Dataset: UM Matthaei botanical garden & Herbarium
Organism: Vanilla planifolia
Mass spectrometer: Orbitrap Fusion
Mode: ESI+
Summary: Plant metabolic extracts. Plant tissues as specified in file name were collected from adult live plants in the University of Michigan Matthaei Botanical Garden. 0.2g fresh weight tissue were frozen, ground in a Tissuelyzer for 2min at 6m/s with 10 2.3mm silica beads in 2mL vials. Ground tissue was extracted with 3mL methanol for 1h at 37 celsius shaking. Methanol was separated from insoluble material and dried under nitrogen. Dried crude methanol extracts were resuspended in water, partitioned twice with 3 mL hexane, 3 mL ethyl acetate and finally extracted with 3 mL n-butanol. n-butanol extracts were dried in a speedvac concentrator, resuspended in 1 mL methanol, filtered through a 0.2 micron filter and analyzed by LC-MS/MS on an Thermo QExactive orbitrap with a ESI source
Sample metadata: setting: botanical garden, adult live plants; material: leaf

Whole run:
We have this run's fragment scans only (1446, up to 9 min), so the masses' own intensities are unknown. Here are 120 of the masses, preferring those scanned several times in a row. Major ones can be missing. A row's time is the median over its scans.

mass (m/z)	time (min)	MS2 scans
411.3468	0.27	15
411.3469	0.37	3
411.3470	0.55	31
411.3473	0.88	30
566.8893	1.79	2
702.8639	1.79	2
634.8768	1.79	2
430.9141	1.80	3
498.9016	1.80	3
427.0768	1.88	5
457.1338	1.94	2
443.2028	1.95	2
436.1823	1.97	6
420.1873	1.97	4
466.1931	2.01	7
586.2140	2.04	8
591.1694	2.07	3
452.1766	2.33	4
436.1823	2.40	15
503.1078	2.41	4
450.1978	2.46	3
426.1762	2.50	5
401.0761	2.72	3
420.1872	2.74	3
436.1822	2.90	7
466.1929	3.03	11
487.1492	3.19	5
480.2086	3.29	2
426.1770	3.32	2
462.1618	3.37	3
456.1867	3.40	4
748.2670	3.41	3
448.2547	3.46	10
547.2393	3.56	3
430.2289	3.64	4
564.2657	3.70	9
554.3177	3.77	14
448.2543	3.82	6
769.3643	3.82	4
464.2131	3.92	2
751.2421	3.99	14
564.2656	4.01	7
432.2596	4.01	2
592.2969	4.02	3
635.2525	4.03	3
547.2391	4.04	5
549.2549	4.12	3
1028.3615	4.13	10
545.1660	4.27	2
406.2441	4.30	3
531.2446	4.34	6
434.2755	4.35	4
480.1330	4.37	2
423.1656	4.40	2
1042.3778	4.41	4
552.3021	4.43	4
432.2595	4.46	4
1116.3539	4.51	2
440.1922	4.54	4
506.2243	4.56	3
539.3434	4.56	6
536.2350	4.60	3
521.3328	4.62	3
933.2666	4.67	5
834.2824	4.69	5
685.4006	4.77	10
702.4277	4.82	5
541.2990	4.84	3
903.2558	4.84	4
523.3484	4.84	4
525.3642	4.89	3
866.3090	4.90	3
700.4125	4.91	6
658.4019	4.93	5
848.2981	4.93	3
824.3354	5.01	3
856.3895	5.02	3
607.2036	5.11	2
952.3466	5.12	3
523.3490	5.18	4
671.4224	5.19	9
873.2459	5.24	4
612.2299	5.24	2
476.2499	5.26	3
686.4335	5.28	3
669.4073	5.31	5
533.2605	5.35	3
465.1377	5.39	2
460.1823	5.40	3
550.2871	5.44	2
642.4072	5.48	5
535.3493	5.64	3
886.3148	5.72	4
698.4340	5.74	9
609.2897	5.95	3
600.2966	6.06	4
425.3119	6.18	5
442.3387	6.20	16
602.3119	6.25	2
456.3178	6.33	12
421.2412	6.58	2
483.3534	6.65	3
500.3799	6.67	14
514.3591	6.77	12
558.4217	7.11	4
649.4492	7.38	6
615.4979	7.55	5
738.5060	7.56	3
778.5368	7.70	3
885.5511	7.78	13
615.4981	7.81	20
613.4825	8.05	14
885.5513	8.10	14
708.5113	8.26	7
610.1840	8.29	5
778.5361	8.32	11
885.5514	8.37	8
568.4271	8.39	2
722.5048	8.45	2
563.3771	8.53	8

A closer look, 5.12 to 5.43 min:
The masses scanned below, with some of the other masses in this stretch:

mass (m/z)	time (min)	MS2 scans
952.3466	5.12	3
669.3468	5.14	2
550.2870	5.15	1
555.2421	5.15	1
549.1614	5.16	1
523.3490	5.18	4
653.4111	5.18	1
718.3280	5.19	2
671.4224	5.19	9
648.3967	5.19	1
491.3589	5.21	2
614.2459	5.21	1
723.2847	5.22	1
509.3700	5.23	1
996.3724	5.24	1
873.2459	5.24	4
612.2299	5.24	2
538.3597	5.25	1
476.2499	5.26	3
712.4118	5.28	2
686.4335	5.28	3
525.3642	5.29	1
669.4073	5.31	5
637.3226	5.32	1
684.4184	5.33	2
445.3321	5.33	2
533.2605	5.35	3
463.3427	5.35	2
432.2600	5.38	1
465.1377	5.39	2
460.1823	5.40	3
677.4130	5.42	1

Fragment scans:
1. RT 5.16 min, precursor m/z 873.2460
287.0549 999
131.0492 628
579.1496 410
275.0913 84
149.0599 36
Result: C41H45O21+; most likely C41H44O21 as [M+H]+. No structure assigned. (p = 0.93). Class: Flavonoids.
Assigned peaks:
- m/z 579.1496 C30H27O12+
- m/z 287.0549 C15H11O6+
- m/z 275.0913 C15H15O5+
- m/z 131.0492 C9H7O+

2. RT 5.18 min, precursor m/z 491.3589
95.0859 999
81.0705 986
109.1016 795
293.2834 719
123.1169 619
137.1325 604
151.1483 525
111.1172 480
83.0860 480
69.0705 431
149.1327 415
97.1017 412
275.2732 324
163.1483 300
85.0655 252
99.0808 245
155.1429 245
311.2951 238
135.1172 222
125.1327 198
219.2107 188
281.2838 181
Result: Precursor loses C6H12O6 to 311.2951. Fragments with one fitting formula: 163.1483 C12H19+, 151.1483 C11H19+, 149.1327 C11H17+, 137.1325 C10H17+, 135.1172 C10H15+, 125.1327 C9H17+, 123.1169 C9H15+, 111.1172 C8H15+, 109.1016 C8H13+, 99.0808 C6H11O+, 97.1017 C7H13+, 95.0859 C7H11+, 85.0655 C5H9O+, 83.0860 C6H11+, 81.0705 C6H9+, 69.0705 C5H9+. Tentative formulas, best first: C26H51O8+ 0.48; C27H47N4O4+ 0.16.

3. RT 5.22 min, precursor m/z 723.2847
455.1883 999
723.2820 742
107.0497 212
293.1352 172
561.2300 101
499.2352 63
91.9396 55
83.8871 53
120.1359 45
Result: Precursor loses C6H10O5 to 561.2300. Fragments with one fitting formula: 107.0497 C7H7O+. Tentative formulas, best first: C33H48NaO16+ 0.38.

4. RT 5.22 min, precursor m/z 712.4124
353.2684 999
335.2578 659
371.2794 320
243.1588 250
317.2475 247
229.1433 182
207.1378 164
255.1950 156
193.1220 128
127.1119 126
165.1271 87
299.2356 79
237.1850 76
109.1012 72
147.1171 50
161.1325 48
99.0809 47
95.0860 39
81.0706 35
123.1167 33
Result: C33H62NO15+; most likely C33H58O15 as [M+NH4]+. No structure assigned. (p = 0.78).
Assigned peaks:
- m/z 371.2794 C21H39O5+
- m/z 353.2684 C21H37O4+
- m/z 335.2578 C21H35O3+
- m/z 317.2475 C21H33O2+
- m/z 255.1950 C15H27O3+
- m/z 243.1588 C13H23O4+
- m/z 237.1850 C15H25O2+
- m/z 229.1433 C12H21O4+
- m/z 207.1378 C13H19O2+
- m/z 193.1220 C12H17O2+
- m/z 165.1271 C11H17O+
- m/z 161.1325 C12H17+
- m/z 147.1171 C11H15+
- m/z 127.1119 C8H15O+
- m/z 109.1012 C8H13+
- m/z 99.0809 C6H11O+

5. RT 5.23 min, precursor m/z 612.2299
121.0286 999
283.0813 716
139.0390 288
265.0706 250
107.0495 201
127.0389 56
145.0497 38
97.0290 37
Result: C28H38NO14+; most likely C28H34O14 as [M+NH4]+. No structure assigned. (p = 0.96).
Assigned peaks:
- m/z 283.0813 C13H15O7+
- m/z 265.0706 C13H13O6+
- m/z 139.0390 C7H7O3+
- m/z 127.0389 C6H7O3+
- m/z 121.0286 C7H5O2+
- m/z 107.0495 C7H7O+

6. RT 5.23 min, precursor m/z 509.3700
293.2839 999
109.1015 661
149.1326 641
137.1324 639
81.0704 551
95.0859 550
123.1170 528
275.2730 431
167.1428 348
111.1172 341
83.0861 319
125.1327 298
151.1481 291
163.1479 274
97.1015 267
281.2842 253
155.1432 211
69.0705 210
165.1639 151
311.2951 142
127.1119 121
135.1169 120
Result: Fragments with one fitting formula: 165.1639 C12H21+, 163.1479 C12H19+, 155.1432 C10H19O+, 151.1481 C11H19+, 149.1326 C11H17+, 137.1324 C10H17+, 135.1169 C10H15+, 127.1119 C8H15O+, 125.1327 C9H17+, 123.1170 C9H15+, 111.1172 C8H15+, 109.1015 C8H13+, 97.1015 C7H13+, 95.0859 C7H11+, 83.0861 C6H11+, 81.0704 C6H9+, 69.0705 C5H9+. Tentative formulas, best first: C26H53O9+ 0.23; C27H49N4O5+ 0.18.

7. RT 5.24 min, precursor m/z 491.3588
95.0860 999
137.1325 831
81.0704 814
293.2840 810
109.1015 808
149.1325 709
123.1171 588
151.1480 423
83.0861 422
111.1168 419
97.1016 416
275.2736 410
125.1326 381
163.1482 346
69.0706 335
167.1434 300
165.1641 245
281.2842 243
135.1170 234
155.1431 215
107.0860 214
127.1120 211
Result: Tentative formulas, best first: C26H51O8+ 0.65; C27H47N4O4+ 0.10. If right, neutral C26H50O8, [M+H]+. Under C26H51O8+: fragment formulas: 293.2840 C20H37O+, 281.2842 C19H37O+, 167.1434 C11H19O+, 165.1641 C12H21+, 163.1482 C12H19+, 155.1431 C10H19O+, 151.1480 C11H19+, 149.1325 C11H17+, 137.1325 C10H17+, 135.1170 C10H15+, 127.1120 C8H15O+, 125.1326 C9H17+, 123.1171 C9H15+, 111.1168 C8H15+, 109.1015 C8H13+, 107.0860 C8H11+, 97.1016 C7H13+, 95.0860 C7H11+, 83.0861 C6H11+, 81.0704 C6H9+, 69.0706 C5H9+.

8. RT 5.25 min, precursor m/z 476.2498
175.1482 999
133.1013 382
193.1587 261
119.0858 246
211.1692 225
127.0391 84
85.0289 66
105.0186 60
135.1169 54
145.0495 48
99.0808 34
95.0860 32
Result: C22H38NO10+; most likely C22H34O10 as [M+NH4]+. No structure assigned. (p = 0.94).
Ranked candidates for C22H34O10 [M+NH4]+:
- CC1=CC(=O)CC(C)(C)C1CCC(C)OC1OC(COC(=O)CC(=O)O)C(O)C(O)C1O 0.38
- CC(=O)CCC1=C(C)CC(OC2OC(COC(=O)CC(=O)O)C(O)C(O)C2O)CC1(C)C (in silico) 0.04
- not listed 0.58
Assigned peaks:
- m/z 211.1692 C13H23O2+
- m/z 193.1587 C13H21O+
- m/z 175.1482 C13H19+
- m/z 145.0495 C6H9O4+
- m/z 135.1169 C10H15+
- m/z 133.1013 C10H13+
- m/z 127.0391 C6H7O3+
- m/z 119.0858 C9H11+
- m/z 105.0186 C3H5O4+
- m/z 85.0289 C4H5O2+

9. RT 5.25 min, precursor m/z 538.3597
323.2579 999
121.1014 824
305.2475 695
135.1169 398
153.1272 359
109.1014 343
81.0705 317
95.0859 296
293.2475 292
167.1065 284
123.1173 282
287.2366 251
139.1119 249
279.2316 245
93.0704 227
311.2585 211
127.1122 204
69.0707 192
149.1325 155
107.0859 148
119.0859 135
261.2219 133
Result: Fragments with one fitting formula: 149.1325 C11H17+, 139.1119 C9H15O+, 135.1169 C10H15+, 127.1122 C8H15O+, 123.1173 C9H15+, 121.1014 C9H13+, 119.0859 C9H11+, 109.1014 C8H13+, 107.0859 C8H11+, 95.0859 C7H11+, 93.0704 C7H9+, 81.0705 C6H9+, 69.0707 C5H9+.

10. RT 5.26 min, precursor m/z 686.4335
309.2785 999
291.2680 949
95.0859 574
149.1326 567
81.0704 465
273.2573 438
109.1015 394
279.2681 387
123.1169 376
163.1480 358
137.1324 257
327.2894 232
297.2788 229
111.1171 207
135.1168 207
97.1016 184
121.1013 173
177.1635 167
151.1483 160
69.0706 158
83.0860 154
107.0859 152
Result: C32H64NO14+; most likely C32H60O14 as [M+NH4]+. No structure assigned. (p = 0.98).
Assigned peaks:
- m/z 327.2894 C20H39O3+
- m/z 309.2785 C20H37O2+
- m/z 297.2788 C19H37O2+
- m/z 291.2680 C20H35O+
- m/z 279.2681 C19H35O+
- m/z 273.2573 C20H33+
- m/z 177.1635 C13H21+
- m/z 163.1480 C12H19+
- m/z 151.1483 C11H19+
- m/z 149.1326 C11H17+
- m/z 137.1324 C10H17+
- m/z 135.1168 C10H15+
- m/z 123.1169 C9H15+
- m/z 121.1013 C9H13+
- m/z 111.1171 C8H15+
- m/z 109.1015 C8H13+
- m/z 107.0859 C8H11+
- m/z 97.1016 C7H13+
- m/z 95.0859 C7H11+
- m/z 83.0860 C6H11+
- m/z 81.0704 C6H9+
- m/z 69.0706 C5H9+

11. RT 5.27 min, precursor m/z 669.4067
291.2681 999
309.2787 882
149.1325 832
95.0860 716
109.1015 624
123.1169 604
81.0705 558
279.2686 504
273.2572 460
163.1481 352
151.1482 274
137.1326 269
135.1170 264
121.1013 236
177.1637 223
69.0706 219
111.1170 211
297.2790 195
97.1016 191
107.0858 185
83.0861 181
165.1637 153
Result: Comes out with scan 10, and together they fit one molecule, C32H60O14, as [M+NH4]+ there and [M+H]+ here. That would make the ion C32H61O14+.
Assigned peaks:
- m/z 309.2787 C20H37O2+
- m/z 297.2790 C19H37O2+
- m/z 291.2681 C20H35O+
- m/z 279.2686 C19H35O+
- m/z 273.2572 C20H33+
- m/z 177.1637 C13H21+
- m/z 165.1637 C12H21+
- m/z 163.1481 C12H19+
- m/z 151.1482 C11H19+
- m/z 149.1325 C11H17+
- m/z 137.1326 C10H17+
- m/z 135.1170 C10H15+
- m/z 123.1169 C9H15+
- m/z 121.1013 C9H13+
- m/z 111.1170 C8H15+
- m/z 109.1015 C8H13+
- m/z 107.0858 C8H11+
- m/z 97.1016 C7H13+
- m/z 95.0860 C7H11+
- m/z 83.0861 C6H11+
- m/z 81.0705 C6H9+
- m/z 69.0706 C5H9+

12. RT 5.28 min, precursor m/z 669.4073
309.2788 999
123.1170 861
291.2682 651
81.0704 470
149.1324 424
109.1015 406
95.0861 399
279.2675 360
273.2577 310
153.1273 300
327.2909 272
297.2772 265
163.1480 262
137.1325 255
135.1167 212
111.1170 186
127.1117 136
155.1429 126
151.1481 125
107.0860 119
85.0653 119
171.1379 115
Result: Appears at about the same time as scan 10, and together they fit one molecule, C32H60O14, as [M+NH4]+ there and [M+H]+ here. The ion is then C32H61O14+.
Assigned peaks:
- m/z 327.2909 C20H39O3+
- m/z 309.2788 C20H37O2+
- m/z 291.2682 C20H35O+
- m/z 279.2675 C19H35O+
- m/z 273.2577 C20H33+
- m/z 171.1379 C10H19O2+
- m/z 163.1480 C12H19+
- m/z 155.1429 C10H19O+
- m/z 153.1273 C10H17O+
- m/z 151.1481 C11H19+
- m/z 149.1324 C11H17+
- m/z 137.1325 C10H17+
- m/z 135.1167 C10H15+
- m/z 127.1117 C8H15O+
- m/z 123.1170 C9H15+
- m/z 111.1170 C8H15+
- m/z 109.1015 C8H13+
- m/z 107.0860 C8H11+
- m/z 95.0861 C7H11+
- m/z 85.0653 C5H9O+
- m/z 81.0704 C6H9+

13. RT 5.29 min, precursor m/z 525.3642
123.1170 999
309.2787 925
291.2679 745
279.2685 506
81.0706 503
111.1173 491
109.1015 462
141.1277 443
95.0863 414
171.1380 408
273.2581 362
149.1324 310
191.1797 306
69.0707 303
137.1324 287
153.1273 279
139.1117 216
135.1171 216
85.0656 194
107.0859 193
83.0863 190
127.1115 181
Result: Fragments with one fitting formula: 149.1324 C11H17+, 141.1277 C9H17O+, 137.1324 C10H17+, 135.1171 C10H15+, 123.1170 C9H15+, 111.1173 C8H15+, 109.1015 C8H13+, 107.0859 C8H11+, 95.0863 C7H11+, 85.0656 C5H9O+, 83.0863 C6H11+, 81.0706 C6H9+, 69.0707 C5H9+. Tentative formulas, best first: C27H49N4O6+ 0.19.

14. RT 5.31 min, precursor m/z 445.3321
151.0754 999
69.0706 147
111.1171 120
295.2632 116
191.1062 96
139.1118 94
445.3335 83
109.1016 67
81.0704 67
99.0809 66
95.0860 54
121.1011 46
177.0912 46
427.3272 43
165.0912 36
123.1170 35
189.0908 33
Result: The ion is C28H45O4+. (p = 1.00).
Assigned peaks:
- m/z 445.3335 C28H45O4+ precursor
- m/z 295.2632 C19H35O2+ loss of C9H10O2
- m/z 191.1062 C12H15O2+
- m/z 177.0912 C11H13O2+
- m/z 151.0754 C9H11O2+
- m/z 139.1118 C9H15O+
- m/z 121.1011 C9H13+
- m/z 111.1171 C8H15+
- m/z 109.1016 C8H13+
- m/z 99.0809 C6H11O+
- m/z 95.0860 C7H11+
- m/z 81.0704 C6H9+
- m/z 69.0706 C5H9+

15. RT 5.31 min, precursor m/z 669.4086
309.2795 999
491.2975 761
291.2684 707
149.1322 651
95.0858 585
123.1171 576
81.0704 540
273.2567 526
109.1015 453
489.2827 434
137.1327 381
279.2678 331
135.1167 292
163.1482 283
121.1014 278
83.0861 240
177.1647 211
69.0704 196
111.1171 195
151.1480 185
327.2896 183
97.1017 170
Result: Appears at about the same time as scan 10, and together they fit one molecule, C32H60O14, as [M+NH4]+ there and [M+H]+ here. So this ion is probably C32H61O14+.
Assigned peaks:
- m/z 327.2896 C20H39O3+
- m/z 309.2795 C20H37O2+
- m/z 291.2684 C20H35O+
- m/z 279.2678 C19H35O+
- m/z 273.2567 C20H33+
- m/z 177.1647 C13H21+
- m/z 163.1482 C12H19+
- m/z 151.1480 C11H19+
- m/z 149.1322 C11H17+
- m/z 137.1327 C10H17+
- m/z 135.1167 C10H15+
- m/z 123.1171 C9H15+
- m/z 121.1014 C9H13+
- m/z 111.1171 C8H15+
- m/z 109.1015 C8H13+
- m/z 97.1017 C7H13+
- m/z 95.0858 C7H11+
- m/z 83.0861 C6H11+
- m/z 81.0704 C6H9+
- m/z 69.0704 C5H9+

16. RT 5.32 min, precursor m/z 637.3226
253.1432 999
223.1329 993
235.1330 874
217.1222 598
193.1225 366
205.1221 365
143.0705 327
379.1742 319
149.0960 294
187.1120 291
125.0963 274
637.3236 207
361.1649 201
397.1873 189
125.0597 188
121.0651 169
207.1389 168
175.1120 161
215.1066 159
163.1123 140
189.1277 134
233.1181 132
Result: Tentative formulas, best first: C33H49O12+ 0.68. If right, neutral C33H48O12, [M+H]+. Under C33H49O12+: fragments: 397.1873 C20H29O8+, 379.1742 C20H27O7+, 361.1649 C20H25O6+, 253.1432 C14H21O4+, 235.1330 C14H19O3+, 233.1181 C14H17O3+, 223.1329 C13H19O3+, 217.1222 C14H17O2+, 215.1066 C14H15O2+, 207.1389 C13H19O2+, 205.1221 C13H17O2+, 193.1225 C12H17O2+, 189.1277 C13H17O+, 187.1120 C13H15O+, 175.1120 C12H15O+, 163.1123 C11H15O+, 149.0960 C10H13O+, 143.0705 C7H11O3+, 125.0963 C8H13O+, 125.0597 C7H9O2+, 121.0651 C8H9O+.

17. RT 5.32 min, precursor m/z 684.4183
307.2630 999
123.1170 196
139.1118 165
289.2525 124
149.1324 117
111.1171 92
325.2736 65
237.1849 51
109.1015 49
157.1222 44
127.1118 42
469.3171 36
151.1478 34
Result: Best ion formula, uncertain: C32H62NO14+. (p = 0.59).
Assigned peaks:
- m/z 325.2736 C20H37O3+
- m/z 307.2630 C20H35O2+
- m/z 289.2525 C20H33O+
- m/z 237.1849 C15H25O2+
- m/z 157.1222 C9H17O2+
- m/z 149.1324 C11H17+
- m/z 139.1118 C9H15O+
- m/z 127.1118 C8H15O+
- m/z 123.1170 C9H15+
- m/z 111.1171 C8H15+
- m/z 109.1015 C8H13+

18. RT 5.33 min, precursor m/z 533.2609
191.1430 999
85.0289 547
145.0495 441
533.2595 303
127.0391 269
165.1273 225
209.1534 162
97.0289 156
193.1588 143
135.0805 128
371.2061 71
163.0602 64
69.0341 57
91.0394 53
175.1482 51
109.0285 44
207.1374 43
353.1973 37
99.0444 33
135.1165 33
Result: The ion is C25H41O12+. (p = 0.98).
Assigned peaks:
- m/z 533.2595 C25H41O12+ precursor
- m/z 371.2061 C19H31O7+ loss of C6H10O5
- m/z 209.1534 C13H21O2+
- m/z 207.1374 C13H19O2+
- m/z 193.1588 C13H21O+
- m/z 191.1430 C13H19O+
- m/z 175.1482 C13H19+
- m/z 165.1273 C11H17O+
- m/z 163.0602 C6H11O5+
- m/z 145.0495 C6H9O4+
- m/z 135.0805 C9H11O+
- m/z 127.0391 C6H7O3+
- m/z 109.0285 C6H5O2+
- m/z 97.0289 C5H5O2+
- m/z 91.0394 C3H7O3+
- m/z 85.0289 C4H5O2+
- m/z 69.0341 C4H5O+

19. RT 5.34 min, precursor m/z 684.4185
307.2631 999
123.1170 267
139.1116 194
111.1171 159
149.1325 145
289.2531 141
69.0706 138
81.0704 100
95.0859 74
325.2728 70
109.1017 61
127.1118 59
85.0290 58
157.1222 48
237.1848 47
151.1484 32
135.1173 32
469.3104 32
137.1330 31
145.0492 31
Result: Best ion formula, uncertain: C32H62NO14+. (p = 0.59).
Assigned peaks:
- m/z 325.2728 C20H37O3+
- m/z 307.2631 C20H35O2+
- m/z 289.2531 C20H33O+
- m/z 237.1848 C15H25O2+
- m/z 157.1222 C9H17O2+
- m/z 149.1325 C11H17+
- m/z 139.1116 C9H15O+
- m/z 127.1118 C8H15O+
- m/z 123.1170 C9H15+
- m/z 111.1171 C8H15+
- m/z 109.1017 C8H13+
- m/z 95.0859 C7H11+
- m/z 85.0290 C4H5O2+
- m/z 81.0704 C6H9+
- m/z 69.0706 C5H9+

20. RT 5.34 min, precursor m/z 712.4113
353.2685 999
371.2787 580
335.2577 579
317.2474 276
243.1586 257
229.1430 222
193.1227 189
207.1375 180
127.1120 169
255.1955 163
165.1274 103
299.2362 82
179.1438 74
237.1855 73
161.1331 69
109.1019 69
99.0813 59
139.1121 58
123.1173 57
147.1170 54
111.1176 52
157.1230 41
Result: C33H62NO15+; most likely C33H58O15 as [M+NH4]+. No structure assigned. (p = 0.78).
Assigned peaks:
- m/z 371.2787 C21H39O5+
- m/z 353.2685 C21H37O4+
- m/z 335.2577 C21H35O3+
- m/z 317.2474 C21H33O2+
- m/z 299.2362 C21H31O+
- m/z 255.1955 C15H27O3+
- m/z 243.1586 C13H23O4+
- m/z 237.1855 C15H25O2+
- m/z 229.1430 C12H21O4+
- m/z 207.1375 C13H19O2+
- m/z 193.1227 C12H17O2+
- m/z 179.1438 C12H19O+
- m/z 165.1274 C11H17O+
- m/z 161.1331 C12H17+
- m/z 157.1230 C9H17O2+
- m/z 147.1170 C11H15+
- m/z 139.1121 C9H15O+
- m/z 127.1120 C8H15O+
- m/z 123.1173 C9H15+
- m/z 111.1176 C8H15+
- m/z 109.1019 C8H13+
- m/z 99.0813 C6H11O+

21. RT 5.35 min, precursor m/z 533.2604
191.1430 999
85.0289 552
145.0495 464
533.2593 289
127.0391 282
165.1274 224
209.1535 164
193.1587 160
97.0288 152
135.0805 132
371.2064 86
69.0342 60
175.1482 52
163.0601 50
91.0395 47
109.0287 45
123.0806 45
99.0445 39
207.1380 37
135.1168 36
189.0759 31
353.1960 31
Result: The ion is C25H41O12+. (p = 0.98).
Assigned peaks:
- m/z 533.2593 C25H41O12+ precursor
- m/z 371.2064 C19H31O7+ loss of C6H10O5
- m/z 209.1535 C13H21O2+
- m/z 193.1587 C13H21O+
- m/z 191.1430 C13H19O+
- m/z 175.1482 C13H19+
- m/z 165.1274 C11H17O+
- m/z 163.0601 C6H11O5+
- m/z 145.0495 C6H9O4+
- m/z 135.0805 C9H11O+
- m/z 127.0391 C6H7O3+
- m/z 123.0806 C8H11O+
- m/z 109.0287 C6H5O2+
- m/z 97.0288 C5H5O2+
- m/z 91.0395 C3H7O3+
- m/z 85.0289 C4H5O2+
- m/z 69.0342 C4H5O+

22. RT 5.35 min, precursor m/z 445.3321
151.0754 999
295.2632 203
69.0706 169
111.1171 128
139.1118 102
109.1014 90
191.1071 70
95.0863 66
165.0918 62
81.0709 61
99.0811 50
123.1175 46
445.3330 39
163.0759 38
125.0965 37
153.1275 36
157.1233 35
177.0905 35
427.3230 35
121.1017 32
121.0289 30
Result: The ion is C28H45O4+. (p = 1.00).
Assigned peaks:
- m/z 445.3330 C28H45O4+ precursor
- m/z 295.2632 C19H35O2+ loss of C9H10O2
- m/z 191.1071 C12H15O2+
- m/z 165.0918 C10H13O2+
- m/z 151.0754 C9H11O2+
- m/z 139.1118 C9H15O+
- m/z 123.1175 C9H15+
- m/z 111.1171 C8H15+
- m/z 109.1014 C8H13+
- m/z 99.0811 C6H11O+
- m/z 95.0863 C7H11+
- m/z 81.0709 C6H9+
- m/z 69.0706 C5H9+

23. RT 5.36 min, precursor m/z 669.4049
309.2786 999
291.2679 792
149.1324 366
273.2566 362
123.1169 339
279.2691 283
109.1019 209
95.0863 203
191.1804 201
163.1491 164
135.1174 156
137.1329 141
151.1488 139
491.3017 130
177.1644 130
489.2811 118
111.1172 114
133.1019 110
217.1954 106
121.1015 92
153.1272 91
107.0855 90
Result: Elutes with scan 10, and the two masses fit one molecule, C32H60O14, as [M+NH4]+ there and [M+H]+ here. The ion is then C32H61O14+.
Assigned peaks:
- m/z 309.2786 C20H37O2+
- m/z 291.2679 C20H35O+
- m/z 279.2691 C19H35O+
- m/z 273.2566 C20H33+
- m/z 217.1954 C16H25+
- m/z 191.1804 C14H23+
- m/z 177.1644 C13H21+
- m/z 163.1491 C12H19+
- m/z 153.1272 C10H17O+
- m/z 151.1488 C11H19+
- m/z 149.1324 C11H17+
- m/z 137.1329 C10H17+
- m/z 135.1174 C10H15+
- m/z 133.1019 C10H13+
- m/z 123.1169 C9H15+
- m/z 121.1015 C9H13+
- m/z 111.1172 C8H15+
- m/z 109.1019 C8H13+
- m/z 107.0855 C8H11+
- m/z 95.0863 C7H11+

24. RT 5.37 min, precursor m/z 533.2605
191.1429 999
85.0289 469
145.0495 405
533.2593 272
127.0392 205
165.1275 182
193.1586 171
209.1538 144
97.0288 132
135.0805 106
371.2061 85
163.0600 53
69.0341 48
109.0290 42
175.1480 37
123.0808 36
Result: The ion is C25H41O12+. (p = 0.98).
Assigned peaks:
- m/z 533.2593 C25H41O12+ precursor
- m/z 371.2061 C19H31O7+ loss of C6H10O5
- m/z 209.1538 C13H21O2+
- m/z 193.1586 C13H21O+
- m/z 191.1429 C13H19O+
- m/z 165.1275 C11H17O+
- m/z 163.0600 C6H11O5+
- m/z 145.0495 C6H9O4+
- m/z 135.0805 C9H11O+
- m/z 127.0392 C6H7O3+
- m/z 109.0290 C6H5O2+
- m/z 97.0288 C5H5O2+
- m/z 85.0289 C4H5O2+
- m/z 69.0341 C4H5O+

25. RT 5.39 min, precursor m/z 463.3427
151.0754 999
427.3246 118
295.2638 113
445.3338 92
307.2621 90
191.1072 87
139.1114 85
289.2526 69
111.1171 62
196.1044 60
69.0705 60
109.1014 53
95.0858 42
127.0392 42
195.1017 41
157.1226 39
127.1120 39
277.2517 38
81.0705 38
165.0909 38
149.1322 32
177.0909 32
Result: The ion is C28H47O5+. (p = 1.00). Class: Prenol lipids.
Assigned peaks:
- m/z 445.3338 C28H45O4+ loss of H2O
- m/z 307.2621 C20H35O2+ loss of C8H12O3
- m/z 295.2638 C19H35O2+ loss of C9H12O3
- m/z 289.2526 C20H33O+ loss of C8H14O4
- m/z 195.1017 C11H15O3+
- m/z 191.1072 C12H15O2+
- m/z 151.0754 C9H11O2+
- m/z 139.1114 C9H15O+
- m/z 127.0392 C6H7O3+
- m/z 111.1171 C8H15+
- m/z 109.1014 C8H13+
- m/z 95.0858 C7H11+
- m/z 69.0705 C5H9+

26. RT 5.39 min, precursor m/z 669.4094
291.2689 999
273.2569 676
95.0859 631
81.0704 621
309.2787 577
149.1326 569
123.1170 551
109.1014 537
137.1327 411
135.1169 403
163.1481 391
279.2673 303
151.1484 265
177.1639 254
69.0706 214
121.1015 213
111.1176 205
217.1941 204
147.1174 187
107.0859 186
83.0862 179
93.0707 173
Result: Elutes with scan 10, and together they fit one molecule, C32H60O14, as [M+NH4]+ there and [M+H]+ here. The ion is then C32H61O14+.
Assigned peaks:
- m/z 309.2787 C20H37O2+
- m/z 291.2689 C20H35O+
- m/z 279.2673 C19H35O+
- m/z 273.2569 C20H33+
- m/z 177.1639 C13H21+
- m/z 163.1481 C12H19+
- m/z 151.1484 C11H19+
- m/z 149.1326 C11H17+
- m/z 147.1174 C11H15+
- m/z 137.1327 C10H17+
- m/z 135.1169 C10H15+
- m/z 123.1170 C9H15+
- m/z 121.1015 C9H13+
- m/z 111.1176 C8H15+
- m/z 109.1014 C8H13+
- m/z 107.0859 C8H11+
- m/z 95.0859 C7H11+
- m/z 93.0707 C7H9+
- m/z 83.0862 C6H11+
- m/z 81.0704 C6H9+
- m/z 69.0706 C5H9+

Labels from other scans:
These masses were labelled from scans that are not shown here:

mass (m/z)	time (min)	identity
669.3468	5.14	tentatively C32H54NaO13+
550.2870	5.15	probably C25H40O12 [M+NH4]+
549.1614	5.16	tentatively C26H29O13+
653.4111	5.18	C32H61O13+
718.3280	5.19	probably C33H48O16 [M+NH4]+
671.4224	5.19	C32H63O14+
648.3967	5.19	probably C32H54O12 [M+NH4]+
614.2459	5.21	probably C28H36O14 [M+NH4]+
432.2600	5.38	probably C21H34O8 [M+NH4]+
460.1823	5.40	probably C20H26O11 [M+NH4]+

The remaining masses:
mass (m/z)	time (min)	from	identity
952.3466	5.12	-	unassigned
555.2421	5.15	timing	probably [M+Na]+ of the molecule that gives 550.2870 (C25H40O12)
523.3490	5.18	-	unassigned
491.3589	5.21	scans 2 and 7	unassigned
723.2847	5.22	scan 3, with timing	probably [M+Na]+ of the molecule that gives 718.3280 (C33H48O16)
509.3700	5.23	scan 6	unassigned
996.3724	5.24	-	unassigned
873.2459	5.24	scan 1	probably C41H44O21 [M+H]+
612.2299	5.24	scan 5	probably C28H34O14 [M+NH4]+
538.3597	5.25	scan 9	unassigned
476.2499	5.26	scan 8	probably C22H34O10 [M+NH4]+
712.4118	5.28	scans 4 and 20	probably C33H58O15 [M+NH4]+
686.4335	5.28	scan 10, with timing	probably [M+NH4]+ of the molecule that gives 669.4073 (C32H60O14)
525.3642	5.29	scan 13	unassigned
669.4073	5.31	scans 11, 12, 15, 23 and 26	probably C32H60O14 [M+H]+
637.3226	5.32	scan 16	unassigned
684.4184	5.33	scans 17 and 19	tentatively C32H62NO14+
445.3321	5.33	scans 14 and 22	C28H45O4+
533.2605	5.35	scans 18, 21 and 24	C25H41O12+
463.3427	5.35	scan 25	C28H47O5+
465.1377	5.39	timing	probably [M+Na]+ of the molecule that gives 460.1823 (C20H26O11)
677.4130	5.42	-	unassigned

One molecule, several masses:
- At 5.15 min, 2 masses probably come from one molecule, C25H40O12: 550.2870 [M+NH4]+ and 555.2421 [M+Na]+.
- At 5.19 min, 2 masses probably come from one molecule, C33H48O16: 718.3280 [M+NH4]+ and 723.2847 [M+Na]+.
- At 5.31 min, 2 masses probably come from one molecule, C32H60O14: 669.4073 [M+H]+ and 686.4335 [M+NH4]+.
- At 5.40 min, 2 masses probably come from one molecule, C20H26O11: 460.1823 [M+NH4]+ and 465.1377 [M+Na]+.